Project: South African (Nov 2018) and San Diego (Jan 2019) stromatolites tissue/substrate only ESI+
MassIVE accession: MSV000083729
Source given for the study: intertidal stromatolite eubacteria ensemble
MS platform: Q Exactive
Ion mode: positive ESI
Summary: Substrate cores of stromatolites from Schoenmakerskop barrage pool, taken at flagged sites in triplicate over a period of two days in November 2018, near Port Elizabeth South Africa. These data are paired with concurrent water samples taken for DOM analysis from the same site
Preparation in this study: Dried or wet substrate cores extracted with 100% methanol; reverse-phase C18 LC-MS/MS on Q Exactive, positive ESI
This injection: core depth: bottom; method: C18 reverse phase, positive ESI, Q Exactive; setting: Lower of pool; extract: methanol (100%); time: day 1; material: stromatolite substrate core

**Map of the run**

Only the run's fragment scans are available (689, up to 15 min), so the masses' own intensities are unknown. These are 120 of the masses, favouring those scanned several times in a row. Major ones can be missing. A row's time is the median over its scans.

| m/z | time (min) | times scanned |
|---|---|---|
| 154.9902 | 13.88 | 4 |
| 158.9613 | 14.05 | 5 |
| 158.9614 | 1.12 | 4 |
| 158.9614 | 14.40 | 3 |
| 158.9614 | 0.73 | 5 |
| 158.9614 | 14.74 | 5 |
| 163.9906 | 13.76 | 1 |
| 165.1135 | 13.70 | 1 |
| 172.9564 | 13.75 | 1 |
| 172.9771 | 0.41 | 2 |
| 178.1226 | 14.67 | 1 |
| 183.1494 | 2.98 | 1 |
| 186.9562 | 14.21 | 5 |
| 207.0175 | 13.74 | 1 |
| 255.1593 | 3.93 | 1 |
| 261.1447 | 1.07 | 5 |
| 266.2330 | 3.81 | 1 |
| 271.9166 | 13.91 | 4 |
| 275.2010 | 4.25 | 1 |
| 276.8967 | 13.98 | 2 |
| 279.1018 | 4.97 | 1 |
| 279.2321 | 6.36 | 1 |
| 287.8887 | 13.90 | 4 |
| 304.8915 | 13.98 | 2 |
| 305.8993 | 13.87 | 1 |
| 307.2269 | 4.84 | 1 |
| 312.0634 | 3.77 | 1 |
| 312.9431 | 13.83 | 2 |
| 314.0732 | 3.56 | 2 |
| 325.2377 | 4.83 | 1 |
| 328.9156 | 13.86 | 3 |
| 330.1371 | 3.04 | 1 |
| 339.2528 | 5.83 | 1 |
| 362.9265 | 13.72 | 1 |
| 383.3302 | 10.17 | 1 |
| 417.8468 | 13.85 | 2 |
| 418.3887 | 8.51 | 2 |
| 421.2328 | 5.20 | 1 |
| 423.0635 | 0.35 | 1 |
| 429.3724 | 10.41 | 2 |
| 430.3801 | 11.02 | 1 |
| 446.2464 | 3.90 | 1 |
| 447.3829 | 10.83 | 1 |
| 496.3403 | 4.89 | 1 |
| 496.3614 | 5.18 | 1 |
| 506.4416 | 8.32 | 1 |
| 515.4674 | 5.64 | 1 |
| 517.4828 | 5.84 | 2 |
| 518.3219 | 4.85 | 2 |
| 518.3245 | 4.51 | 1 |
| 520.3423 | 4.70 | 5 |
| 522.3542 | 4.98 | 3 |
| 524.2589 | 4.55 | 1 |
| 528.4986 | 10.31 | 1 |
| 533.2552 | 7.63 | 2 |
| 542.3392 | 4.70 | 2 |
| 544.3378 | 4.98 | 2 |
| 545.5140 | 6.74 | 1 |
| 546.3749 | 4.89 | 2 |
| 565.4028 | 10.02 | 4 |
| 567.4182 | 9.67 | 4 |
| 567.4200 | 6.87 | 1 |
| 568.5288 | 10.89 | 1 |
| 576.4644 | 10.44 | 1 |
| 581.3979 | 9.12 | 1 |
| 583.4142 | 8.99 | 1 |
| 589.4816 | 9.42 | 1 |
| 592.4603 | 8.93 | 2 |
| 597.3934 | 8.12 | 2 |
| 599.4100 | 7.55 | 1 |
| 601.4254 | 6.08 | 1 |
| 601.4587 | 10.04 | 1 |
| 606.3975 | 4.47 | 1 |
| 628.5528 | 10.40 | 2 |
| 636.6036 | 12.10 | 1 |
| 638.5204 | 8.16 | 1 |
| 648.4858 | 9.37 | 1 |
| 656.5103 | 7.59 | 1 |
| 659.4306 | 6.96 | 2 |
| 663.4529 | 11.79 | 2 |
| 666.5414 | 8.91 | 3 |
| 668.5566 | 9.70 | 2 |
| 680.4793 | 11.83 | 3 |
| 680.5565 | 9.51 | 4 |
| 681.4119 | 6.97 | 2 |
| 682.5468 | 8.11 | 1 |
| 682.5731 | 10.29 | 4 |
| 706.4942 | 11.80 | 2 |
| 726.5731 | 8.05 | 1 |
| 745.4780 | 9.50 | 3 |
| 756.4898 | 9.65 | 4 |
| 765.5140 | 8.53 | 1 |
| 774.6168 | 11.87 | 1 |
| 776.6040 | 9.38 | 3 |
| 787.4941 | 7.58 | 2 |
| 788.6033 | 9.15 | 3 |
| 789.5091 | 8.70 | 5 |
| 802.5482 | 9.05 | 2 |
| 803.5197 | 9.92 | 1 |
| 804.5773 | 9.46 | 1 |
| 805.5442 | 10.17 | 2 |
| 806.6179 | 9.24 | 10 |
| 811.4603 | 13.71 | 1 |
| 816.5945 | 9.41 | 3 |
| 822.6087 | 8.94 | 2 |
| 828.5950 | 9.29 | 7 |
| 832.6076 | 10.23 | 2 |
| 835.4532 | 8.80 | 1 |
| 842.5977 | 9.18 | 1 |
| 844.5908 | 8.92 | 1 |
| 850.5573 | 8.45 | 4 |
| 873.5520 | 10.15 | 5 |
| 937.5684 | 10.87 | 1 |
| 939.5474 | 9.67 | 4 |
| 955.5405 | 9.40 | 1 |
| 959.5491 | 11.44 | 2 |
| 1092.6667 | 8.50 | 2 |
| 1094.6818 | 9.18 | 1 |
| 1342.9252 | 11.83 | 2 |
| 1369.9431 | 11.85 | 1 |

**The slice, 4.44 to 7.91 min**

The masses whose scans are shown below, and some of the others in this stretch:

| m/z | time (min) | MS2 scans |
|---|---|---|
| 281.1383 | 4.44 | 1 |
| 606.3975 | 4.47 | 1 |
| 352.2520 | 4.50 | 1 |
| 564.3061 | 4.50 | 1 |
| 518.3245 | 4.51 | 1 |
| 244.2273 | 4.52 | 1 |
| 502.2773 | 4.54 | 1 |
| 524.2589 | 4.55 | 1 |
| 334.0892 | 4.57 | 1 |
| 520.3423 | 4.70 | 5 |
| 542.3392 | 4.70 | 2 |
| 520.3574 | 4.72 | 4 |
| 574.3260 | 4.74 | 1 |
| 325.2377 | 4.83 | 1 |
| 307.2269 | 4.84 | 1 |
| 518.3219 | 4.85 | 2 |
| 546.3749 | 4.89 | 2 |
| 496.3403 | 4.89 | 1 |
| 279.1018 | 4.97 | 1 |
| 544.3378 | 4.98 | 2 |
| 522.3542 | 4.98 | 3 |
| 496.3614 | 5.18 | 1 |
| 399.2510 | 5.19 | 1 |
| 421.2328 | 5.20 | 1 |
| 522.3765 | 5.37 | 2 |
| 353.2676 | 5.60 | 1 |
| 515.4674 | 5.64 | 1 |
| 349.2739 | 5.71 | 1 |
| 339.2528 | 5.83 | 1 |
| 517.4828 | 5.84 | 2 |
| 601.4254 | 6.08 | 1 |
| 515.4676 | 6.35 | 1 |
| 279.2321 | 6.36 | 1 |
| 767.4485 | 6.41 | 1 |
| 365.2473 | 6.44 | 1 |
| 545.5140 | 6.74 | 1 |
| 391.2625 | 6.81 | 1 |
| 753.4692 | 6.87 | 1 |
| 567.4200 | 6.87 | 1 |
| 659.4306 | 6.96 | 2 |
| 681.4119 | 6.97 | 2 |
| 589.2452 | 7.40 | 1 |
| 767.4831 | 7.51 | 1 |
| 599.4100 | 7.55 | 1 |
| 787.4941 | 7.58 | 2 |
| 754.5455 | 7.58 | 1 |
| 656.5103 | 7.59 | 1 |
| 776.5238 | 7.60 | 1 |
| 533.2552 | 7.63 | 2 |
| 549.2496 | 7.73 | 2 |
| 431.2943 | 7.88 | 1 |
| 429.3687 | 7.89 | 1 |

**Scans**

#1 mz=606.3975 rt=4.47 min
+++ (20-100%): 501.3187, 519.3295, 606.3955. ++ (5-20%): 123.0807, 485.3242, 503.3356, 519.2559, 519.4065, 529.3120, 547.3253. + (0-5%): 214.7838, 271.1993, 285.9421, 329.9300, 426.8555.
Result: By mass alone: 123.0807 C8H11O+. Candidate ion formulas, none certain: C32H57NNaO8+, score 0.15. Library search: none.

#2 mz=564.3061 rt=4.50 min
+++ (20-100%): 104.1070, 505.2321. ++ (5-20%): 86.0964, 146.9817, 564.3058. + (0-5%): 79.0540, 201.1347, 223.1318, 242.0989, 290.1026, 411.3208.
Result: Tentatively the lipid LPC 20:5 (C28H48NO7P, [M+Na]+).
Peaks:
86.0964 = C5H12N+
104.1070 = C5H14NO+
146.9817 = C2H5NaO4P+
505.2321 = C25H39NaO7P+ loss of C3H9N
564.3058 = C28H48NNaO7P+ precursor

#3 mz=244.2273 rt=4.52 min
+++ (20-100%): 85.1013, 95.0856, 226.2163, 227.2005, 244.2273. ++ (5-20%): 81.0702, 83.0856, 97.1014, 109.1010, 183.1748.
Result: Tentatively N-lauroylethanolamine, CCCCCCCCCCCC(=O)NCCO or a related isomer (C14H29NO2, [M+H]+). Class: Organonitrogen compounds.
Peaks:
81.0702 = C6H9+
83.0856 = C6H11+ loss of C8H19NO2
85.1013 = C6H13+ loss of C8H17NO2
95.0856 = C7H11+
97.1014 = C7H13+ loss of C7H17NO2
109.1010 = C8H13+
183.1748 = C12H23O+ loss of C2H7NO
226.2163 = C14H28NO+ loss of H2O
227.2005 = C14H27O2+ loss of NH3
244.2273 = C14H30NO2+ precursor

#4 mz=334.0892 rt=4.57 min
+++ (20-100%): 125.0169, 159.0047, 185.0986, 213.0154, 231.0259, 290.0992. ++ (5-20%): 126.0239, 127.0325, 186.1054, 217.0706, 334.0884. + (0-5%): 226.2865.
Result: Mass differences fit CO2 to 290.0992. Candidate ion formulas, none certain: C12H20N3O4S2+, score 0.21. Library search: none.

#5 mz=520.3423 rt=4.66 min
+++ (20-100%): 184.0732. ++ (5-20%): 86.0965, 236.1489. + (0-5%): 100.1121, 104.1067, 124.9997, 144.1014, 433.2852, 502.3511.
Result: C26H51NO7P+; most likely C26H50NO7P as [M+H]+. No structure assigned. Class: Glycerophospholipids.
Peaks:
86.0965 = C5H12N+
124.9997 = C2H6O4P+
184.0732 = C5H15NO4P+

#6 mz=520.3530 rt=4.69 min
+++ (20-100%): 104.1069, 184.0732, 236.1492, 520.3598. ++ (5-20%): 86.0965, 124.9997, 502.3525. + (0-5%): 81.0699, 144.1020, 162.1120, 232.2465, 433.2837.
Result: By mass alone: 104.1069 C5H14NO+, 86.0965 C5H12N+. Possible markers: 104.1069 (choline). No formula scored well. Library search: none.

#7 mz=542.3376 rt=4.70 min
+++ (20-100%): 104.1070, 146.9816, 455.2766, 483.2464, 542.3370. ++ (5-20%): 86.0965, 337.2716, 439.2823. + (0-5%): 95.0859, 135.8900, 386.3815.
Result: By mass alone: 104.1070 C5H14NO+, 86.0965 C5H12N+. Possible markers: 104.1070 (choline). No formula scored well. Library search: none.

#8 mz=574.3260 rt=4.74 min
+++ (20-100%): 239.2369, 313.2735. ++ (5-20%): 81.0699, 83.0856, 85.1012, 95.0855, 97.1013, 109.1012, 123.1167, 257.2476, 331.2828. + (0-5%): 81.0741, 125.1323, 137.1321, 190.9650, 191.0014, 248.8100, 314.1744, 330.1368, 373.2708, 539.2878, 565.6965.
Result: Tentatively the lipid SQMG 16:0 (C25H48O11S, [M+NH4]+).
Peaks:
81.0699 = C6H9+
83.0856 = C6H11+
85.1012 = C6H13+
95.0855 = C7H11+
97.1013 = C7H13+
109.1012 = C8H13+
123.1167 = C9H15+
239.2369 = C16H31O+
257.2476 = C16H33O2+
313.2735 = C19H37O3+
331.2828 = C19H39O4+

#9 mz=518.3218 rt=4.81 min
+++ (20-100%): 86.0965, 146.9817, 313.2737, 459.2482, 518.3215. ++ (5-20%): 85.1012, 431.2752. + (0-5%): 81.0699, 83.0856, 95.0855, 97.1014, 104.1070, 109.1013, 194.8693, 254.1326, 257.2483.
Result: Probably LPC 16:0, C24H50NO7P, as [M+Na]+.
Peaks:
83.0856 = C6H11+
85.1012 = C6H13+
86.0965 = C5H12N+
95.0855 = C7H11+
109.1013 = C8H13+
146.9817 = C2H5NaO4P+
257.2483 = C16H33O2+
313.2737 = C19H37O3+
459.2482 = C21H41NaO7P+ loss of C3H9N
518.3215 = C24H50NNaO7P+ precursor

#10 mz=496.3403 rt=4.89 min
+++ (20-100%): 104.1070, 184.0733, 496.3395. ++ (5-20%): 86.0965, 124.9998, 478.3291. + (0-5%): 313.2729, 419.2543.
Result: Appears at about the same time as scan 9, and together they fit one molecule, C24H50NO7P, as [M+Na]+ there and [M+H]+ here. Lipid: LPC 16:0 (C24H50NO7P, [M+H]+).
Peaks:
86.0965 = C5H12N+
104.1070 = C5H14NO+
124.9998 = C2H6O4P+
184.0733 = C5H15NO4P+
478.3291 = C24H49NO6P+ loss of H2O
496.3395 = C24H51NO7P+ precursor

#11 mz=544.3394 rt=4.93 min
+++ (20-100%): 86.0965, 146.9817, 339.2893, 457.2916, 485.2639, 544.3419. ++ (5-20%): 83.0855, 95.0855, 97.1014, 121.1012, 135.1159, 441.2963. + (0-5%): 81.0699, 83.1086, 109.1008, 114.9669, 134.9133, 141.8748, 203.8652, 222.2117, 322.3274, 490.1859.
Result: C26H52NNaO7P+; most likely C26H52NO7P as [M+Na]+. No structure assigned. Class: Glycerophospholipids.
Peaks:
81.0699 = C6H9+
83.0855 = C6H11+
86.0965 = C5H12N+
95.0855 = C7H11+
97.1014 = C7H13+
109.1008 = C8H13+
121.1012 = C9H13+
135.1159 = C10H15+
146.9817 = C2H5NaO4P+
339.2893 = C21H39O3+
485.2639 = C23H43NaO7P+ loss of C3H9N
544.3419 = C26H52NNaO7P+ precursor

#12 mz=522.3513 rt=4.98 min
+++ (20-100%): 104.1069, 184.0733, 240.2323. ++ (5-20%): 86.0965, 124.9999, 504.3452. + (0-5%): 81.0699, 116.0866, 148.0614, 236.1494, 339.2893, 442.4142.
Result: Elutes with scan 11, and the two masses fit one molecule, C26H52NO7P, as [M+Na]+ there and [M+H]+ here. Going by this scan only: Ion formula probably C24H54NNaO7P+. This ion alone may not settle the call.
Peaks:
86.0965 = C5H12N+
104.1069 = C5H14NO+
240.2323 = C15H30NO+
504.3452 = C24H52NNaO6P+ loss of H2O

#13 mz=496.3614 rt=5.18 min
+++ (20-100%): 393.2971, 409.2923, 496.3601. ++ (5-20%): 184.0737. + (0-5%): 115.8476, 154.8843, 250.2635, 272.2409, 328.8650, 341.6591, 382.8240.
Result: Ion formula probably C26H51NNaO6+. A better scan would help confirm this.
Peaks:
393.2971 = C22H42NaO4+ loss of C4H9NO2
409.2923 = C22H42NaO5+ loss of C4H9NO
496.3601 = C26H51NNaO6+ precursor

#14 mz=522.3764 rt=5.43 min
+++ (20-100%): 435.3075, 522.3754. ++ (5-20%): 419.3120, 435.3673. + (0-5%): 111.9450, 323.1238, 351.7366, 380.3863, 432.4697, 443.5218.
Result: The ion is C28H53NNaO6+. A better scan would help confirm this.
Peaks:
419.3120 = C24H44NaO4+ loss of C4H9NO2
435.3075 = C24H44NaO5+ loss of C4H9NO
435.3673 = C24H51O6+ loss of C4H2NNa
522.3754 = C28H53NNaO6+ precursor

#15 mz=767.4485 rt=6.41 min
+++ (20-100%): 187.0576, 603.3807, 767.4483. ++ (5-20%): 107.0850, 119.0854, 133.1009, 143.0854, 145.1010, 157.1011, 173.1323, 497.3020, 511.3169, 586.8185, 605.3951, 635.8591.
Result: C46H64NaO8+; most likely C46H64O8 as [M+Na]+. No structure assigned.
Peaks:
107.0850 = C8H11+
119.0854 = C9H11+
133.1009 = C10H13+
143.0854 = C11H11+
145.1010 = C11H13+
157.1011 = C12H13+
173.1323 = C13H17+
187.0576 = C6H12NaO5+
497.3020 = C32H42NaO3+
511.3169 = C33H44NaO3+
603.3807 = C40H52NaO3+ loss of C6H12O5
605.3951 = C40H54NaO3+ loss of C6H10O5
767.4483 = C46H64NaO8+ precursor

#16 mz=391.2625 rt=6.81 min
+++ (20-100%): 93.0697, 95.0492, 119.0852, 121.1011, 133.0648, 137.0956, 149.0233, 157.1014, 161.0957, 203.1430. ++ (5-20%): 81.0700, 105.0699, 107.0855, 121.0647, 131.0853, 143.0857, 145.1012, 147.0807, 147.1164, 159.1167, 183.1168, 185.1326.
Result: Ion formula probably C27H35O2+.
Peaks:
81.0700 = C6H9+
93.0697 = C7H9+
95.0492 = C6H7O+
105.0699 = C8H9+
107.0855 = C8H11+
119.0852 = C9H11+
121.0647 = C8H9O+
121.1011 = C9H13+
131.0853 = C10H11+
133.0648 = C9H9O+
137.0956 = C9H13O+
143.0857 = C11H11+
145.1012 = C11H13+
147.0807 = C10H11O+
147.1164 = C11H15+
157.1014 = C12H13+
159.1167 = C12H15+
161.0957 = C11H13O+
183.1168 = C14H15+
185.1326 = C14H17+
203.1430 = C14H19O+ loss of C13H16O
Structure candidates for C27H34O2 [M+H]+, most likely first:
0.21 CC(C=CC=O)=CC=CC=C(C)C=CC=C(C)C=CC1=C(C)C(=O)CCC1(C)C (in silico)
0.79 not listed

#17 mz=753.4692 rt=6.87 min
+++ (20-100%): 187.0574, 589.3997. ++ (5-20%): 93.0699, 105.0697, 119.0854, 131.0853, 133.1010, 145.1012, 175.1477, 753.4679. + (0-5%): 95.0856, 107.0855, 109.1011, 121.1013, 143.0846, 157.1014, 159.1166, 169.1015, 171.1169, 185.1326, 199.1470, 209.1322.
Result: C46H66NaO7+; most likely C46H66O7 as [M+Na]+. No structure assigned. Class: Prenol lipids.
Peaks:
93.0699 = C7H9+
95.0856 = C7H11+
105.0697 = C8H9+
107.0855 = C8H11+
119.0854 = C9H11+
131.0853 = C10H11+
133.1010 = C10H13+
145.1012 = C11H13+
171.1169 = C13H15+
175.1477 = C13H19+
187.0574 = C6H12NaO5+
589.3997 = C40H54NaO2+ loss of C6H12O5
753.4679 = C46H66NaO7+ precursor
Structure candidates for C46H66O7 [M+Na]+, most likely first:
0.16 Myxoxanthophyll, CC(C=CC=C(C)C=CC=C(C)C=CC(OC1OC(C)C(O)C(O)C1O)C(C)(C)O)=CC=CC=C(C)C=CC=C(C)C=CC1=C(C)CC(O)CC1(C)C
0.84 not listed

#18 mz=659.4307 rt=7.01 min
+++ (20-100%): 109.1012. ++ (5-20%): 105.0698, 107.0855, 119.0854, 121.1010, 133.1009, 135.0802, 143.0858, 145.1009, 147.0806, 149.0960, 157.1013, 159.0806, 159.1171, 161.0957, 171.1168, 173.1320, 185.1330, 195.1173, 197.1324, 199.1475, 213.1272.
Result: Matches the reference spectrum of Fucoxanthin. Formula C42H58O6, ion [M+H]+, structure CC(=O)OC1CC(C)(C)C(=C=CC(C)=CC=CC(C)=CC=CC=C(C)C=CC=C(C)C(=O)CC23OC2(C)CC(O)CC3(C)C)C(C)(O)C1.
Peaks:
105.0698 = C8H9+
107.0855 = C8H11+
109.1012 = C8H13+
119.0854 = C9H11+
121.1010 = C9H13+
133.1009 = C10H13+
135.0802 = C9H11O+
143.0858 = C11H11+
145.1009 = C11H13+
147.0806 = C10H11O+
149.0960 = C10H13O+
157.1013 = C12H13+
159.0806 = C11H11O+
159.1171 = C12H15+
161.0957 = C11H13O+
171.1168 = C13H15+
173.1320 = C13H17+
185.1330 = C14H17+
195.1173 = C15H15+
197.1324 = C15H17+
199.1475 = C15H19+
213.1272 = C15H17O+

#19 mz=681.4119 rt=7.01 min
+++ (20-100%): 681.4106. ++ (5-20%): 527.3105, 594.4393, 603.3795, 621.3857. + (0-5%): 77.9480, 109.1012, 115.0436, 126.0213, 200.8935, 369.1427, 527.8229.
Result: Elutes with scan 18, and together they fit one molecule, C42H58O6, as [M+H]+ there and [M+Na]+ here. That would make the ion C42H58NaO6+.

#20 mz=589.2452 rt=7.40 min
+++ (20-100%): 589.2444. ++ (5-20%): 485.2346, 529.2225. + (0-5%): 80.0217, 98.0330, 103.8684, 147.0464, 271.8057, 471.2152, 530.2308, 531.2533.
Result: Mass differences fit C2H4O2 to 529.2225. Candidate ion formulas, none certain: C30H36F3N4O3S+, score 0.11. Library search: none.

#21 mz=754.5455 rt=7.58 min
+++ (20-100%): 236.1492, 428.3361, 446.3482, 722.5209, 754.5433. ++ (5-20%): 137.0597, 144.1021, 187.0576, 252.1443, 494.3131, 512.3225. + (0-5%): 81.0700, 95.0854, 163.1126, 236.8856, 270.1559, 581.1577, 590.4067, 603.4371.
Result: Mass differences fit CH4O to 722.5209. Candidate ion formulas, none certain: C42H76NO10+, score 0.76. The first would be C42H75NO10 as [M+H]+. Assuming C42H76NO10+: peaks explained: 722.5209 C41H72NO9+, 512.3225 C27H46NO8+, 494.3131 C27H44NO7+, 446.3482 C24H48NO6+, 428.3361 C24H46NO5+, 252.1443 C10H22NO6+, 236.1492 C10H22NO5+, 144.1021 C7H14NO2+, 137.0597 C8H9O2+. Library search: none.

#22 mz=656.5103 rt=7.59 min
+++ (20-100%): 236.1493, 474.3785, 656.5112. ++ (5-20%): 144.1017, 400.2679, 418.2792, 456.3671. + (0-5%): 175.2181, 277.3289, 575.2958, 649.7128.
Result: C37H70NO8+; most likely C37H69NO8 as [M+H]+. No structure assigned.
Peaks:
144.1017 = C7H14NO2+
236.1493 = C10H22NO5+
400.2679 = C21H38NO6+
418.2792 = C21H40NO7+
456.3671 = C26H50NO5+
474.3785 = C26H52NO6+ loss of C11H18O2
656.5112 = C37H70NO8+ precursor

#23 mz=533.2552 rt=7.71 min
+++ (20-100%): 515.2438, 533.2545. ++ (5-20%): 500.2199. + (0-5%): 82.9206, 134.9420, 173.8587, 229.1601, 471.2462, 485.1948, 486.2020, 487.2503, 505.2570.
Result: C33H33N4O3+; most likely C33H32N4O3 as [M+H]+. No structure assigned. Class: Tetrapyrroles and derivatives.
Peaks:
487.2503 = C32H31N4O+ loss of CH2O2
500.2199 = C32H28N4O2+•
505.2570 = C32H33N4O2+ loss of CO
515.2438 = C33H31N4O2+ loss of H2O
533.2545 = C33H33N4O3+ precursor

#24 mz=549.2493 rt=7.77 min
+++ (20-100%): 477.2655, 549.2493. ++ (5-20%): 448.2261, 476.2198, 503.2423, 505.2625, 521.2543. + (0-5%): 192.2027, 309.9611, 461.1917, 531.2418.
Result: Ion formula probably C33H33N4O4+.
Peaks:
448.2261 = C31H30NO2+ loss of C2H3N3O2
476.2198 = C32H30NO3+ loss of CH3N3O
477.2655 = C31H33N4O+ loss of C2O3
503.2423 = C32H31N4O2+ loss of CH2O2
505.2625 = C32H33N4O2+ loss of CO2
521.2543 = C32H33N4O3+ loss of CO
531.2418 = C33H31N4O3+ loss of H2O
549.2493 = C33H33N4O4+ precursor
Structure candidates for C33H32N4O4 [M+H]+, most likely first:
0.09 C=Cc1c(C)c2cc3nc4c5c6[nH]c(cc7nc(cc1[nH]2)C(C)=C7CC)c(C)c6C(=O)OC5(O)C(=O)CCC4C3C
0.05 C=CC1=C(C)c2cc3[nH]c(c4c5[nH]c(cc6nc(cc1n2)C(C)=C6CC)c(C)c5C(=O)OC4=O)C(CCC=O)C3C (in silico)
0.86 not listed

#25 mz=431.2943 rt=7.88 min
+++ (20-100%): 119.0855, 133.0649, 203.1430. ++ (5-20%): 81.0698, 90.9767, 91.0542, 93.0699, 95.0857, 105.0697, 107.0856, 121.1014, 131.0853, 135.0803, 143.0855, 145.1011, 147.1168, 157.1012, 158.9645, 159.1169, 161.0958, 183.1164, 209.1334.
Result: C30H39O2+; most likely C30H38O2 as [M+H]+. No structure assigned.
Peaks:
81.0698 = C6H9+
91.0542 = C7H7+
93.0699 = C7H9+
95.0857 = C7H11+
105.0697 = C8H9+
107.0856 = C8H11+
119.0855 = C9H11+
121.1014 = C9H13+
131.0853 = C10H11+
133.0649 = C9H9O+
135.0803 = C9H11O+
143.0855 = C11H11+
145.1011 = C11H13+
147.1168 = C11H15+
157.1012 = C12H13+
159.1169 = C12H15+
161.0958 = C11H13O+
183.1164 = C14H15+
203.1430 = C14H19O+
209.1334 = C16H17+
Structure candidates for C30H38O2 [M+H]+, most likely first:
0.14 CC(C=O)=CC=CC(C)=CC=CC=C(C)C=CC=C(C)C=CC1=C(C)C(=O)CCC1(C)C (in silico)
0.86 not listed

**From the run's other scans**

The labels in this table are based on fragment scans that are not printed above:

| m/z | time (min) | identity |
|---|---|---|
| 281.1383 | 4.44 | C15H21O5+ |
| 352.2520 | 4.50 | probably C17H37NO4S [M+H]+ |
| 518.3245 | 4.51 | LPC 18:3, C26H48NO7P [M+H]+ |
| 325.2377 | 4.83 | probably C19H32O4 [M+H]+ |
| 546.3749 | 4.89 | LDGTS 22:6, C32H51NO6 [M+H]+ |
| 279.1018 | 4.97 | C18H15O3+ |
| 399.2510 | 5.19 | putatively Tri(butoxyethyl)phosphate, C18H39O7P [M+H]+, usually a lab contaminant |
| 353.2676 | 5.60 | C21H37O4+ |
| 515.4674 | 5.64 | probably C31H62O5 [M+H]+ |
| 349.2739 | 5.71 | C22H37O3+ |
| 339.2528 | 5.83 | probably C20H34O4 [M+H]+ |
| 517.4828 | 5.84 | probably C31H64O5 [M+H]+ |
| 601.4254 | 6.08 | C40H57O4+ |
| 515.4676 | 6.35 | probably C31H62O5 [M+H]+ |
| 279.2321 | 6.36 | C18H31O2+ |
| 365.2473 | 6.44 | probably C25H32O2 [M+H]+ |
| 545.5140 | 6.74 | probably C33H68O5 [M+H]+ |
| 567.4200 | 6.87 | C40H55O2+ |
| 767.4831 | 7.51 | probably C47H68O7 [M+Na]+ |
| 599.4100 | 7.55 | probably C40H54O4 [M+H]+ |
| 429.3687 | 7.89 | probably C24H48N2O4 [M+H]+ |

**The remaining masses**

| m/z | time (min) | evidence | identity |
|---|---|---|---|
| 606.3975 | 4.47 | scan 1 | unlabelled |
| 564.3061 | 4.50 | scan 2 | tentatively LPC 20:5, C28H48NO7P [M+Na]+ |
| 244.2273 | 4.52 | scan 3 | tentatively N-lauroylethanolamine or an isomer, C14H29NO2 [M+H]+ |
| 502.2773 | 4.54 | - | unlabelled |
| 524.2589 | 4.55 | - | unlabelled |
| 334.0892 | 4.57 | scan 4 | unlabelled |
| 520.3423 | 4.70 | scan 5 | probably C26H50NO7P [M+H]+ |
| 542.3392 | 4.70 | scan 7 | unlabelled |
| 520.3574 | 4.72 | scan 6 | unlabelled |
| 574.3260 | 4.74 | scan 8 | tentatively SQMG 16:0, C25H48O11S [M+NH4]+ |
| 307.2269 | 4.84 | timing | probably [M+H-H2O]+ of the molecule that gives 325.2377 (C19H32O4) |
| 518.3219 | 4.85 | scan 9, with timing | probably [M+Na]+ of the molecule that gives 496.3403 (LPC 16:0) |
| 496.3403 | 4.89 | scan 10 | LPC 16:0, C24H50NO7P [M+H]+ |
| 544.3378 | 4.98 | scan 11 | probably C26H52NO7P [M+Na]+ |
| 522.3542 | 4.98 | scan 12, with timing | tentatively C24H54NNaO7P+, though it may just be [M+H]+ of the molecule that gives 544.3378 (C26H52NO7P) |
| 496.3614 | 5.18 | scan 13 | tentatively C26H51NNaO6+ |
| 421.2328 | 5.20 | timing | probably [M+Na]+ of the molecule that gives 399.2510 (putatively Tri(butoxyethyl)phosphate), usually a lab contaminant |
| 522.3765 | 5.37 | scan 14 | probably C28H53NNaO6+ |
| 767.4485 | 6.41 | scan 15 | probably C46H64O8 [M+Na]+ |
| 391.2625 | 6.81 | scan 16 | tentatively C27H35O2+ |
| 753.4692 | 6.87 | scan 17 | probably C46H66O7 [M+Na]+ |
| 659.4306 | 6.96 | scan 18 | putatively Fucoxanthin, C42H58O6 [M+H]+ |
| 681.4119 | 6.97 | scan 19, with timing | probably [M+Na]+ of the molecule that gives 659.4306 (putatively Fucoxanthin) |
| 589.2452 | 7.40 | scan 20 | unlabelled |
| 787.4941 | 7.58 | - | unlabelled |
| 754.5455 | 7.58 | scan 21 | unlabelled |
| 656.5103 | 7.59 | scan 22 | probably C37H69NO8 [M+H]+ |
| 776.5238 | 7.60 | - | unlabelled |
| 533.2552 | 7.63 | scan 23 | probably C33H32N4O3 [M+H]+ |
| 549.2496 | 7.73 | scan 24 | tentatively C33H33N4O4+ |
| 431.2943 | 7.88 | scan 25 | probably C30H38O2 [M+H]+ |

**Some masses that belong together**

- At 4.83 min, 2 masses probably come from one molecule, C19H32O4: 325.2377 [M+H]+ and 307.2269 [M+H-H2O]+.
- At 4.89 min, 2 masses probably come from one molecule, LPC 16:0 (C24H50NO7P): 496.3403 [M+H]+ and 518.3219 [M+Na]+.
- At 5.19 min, 2 masses probably come from one molecule, putatively Tri(butoxyethyl)phosphate (C18H39O7P), usually a lab contaminant: 399.2510 [M+H]+ and 421.2328 [M+Na]+.
- At 6.96 min, 2 masses probably come from one molecule, putatively Fucoxanthin (C42H58O6): 659.4306 [M+H]+ and 681.4119 [M+Na]+.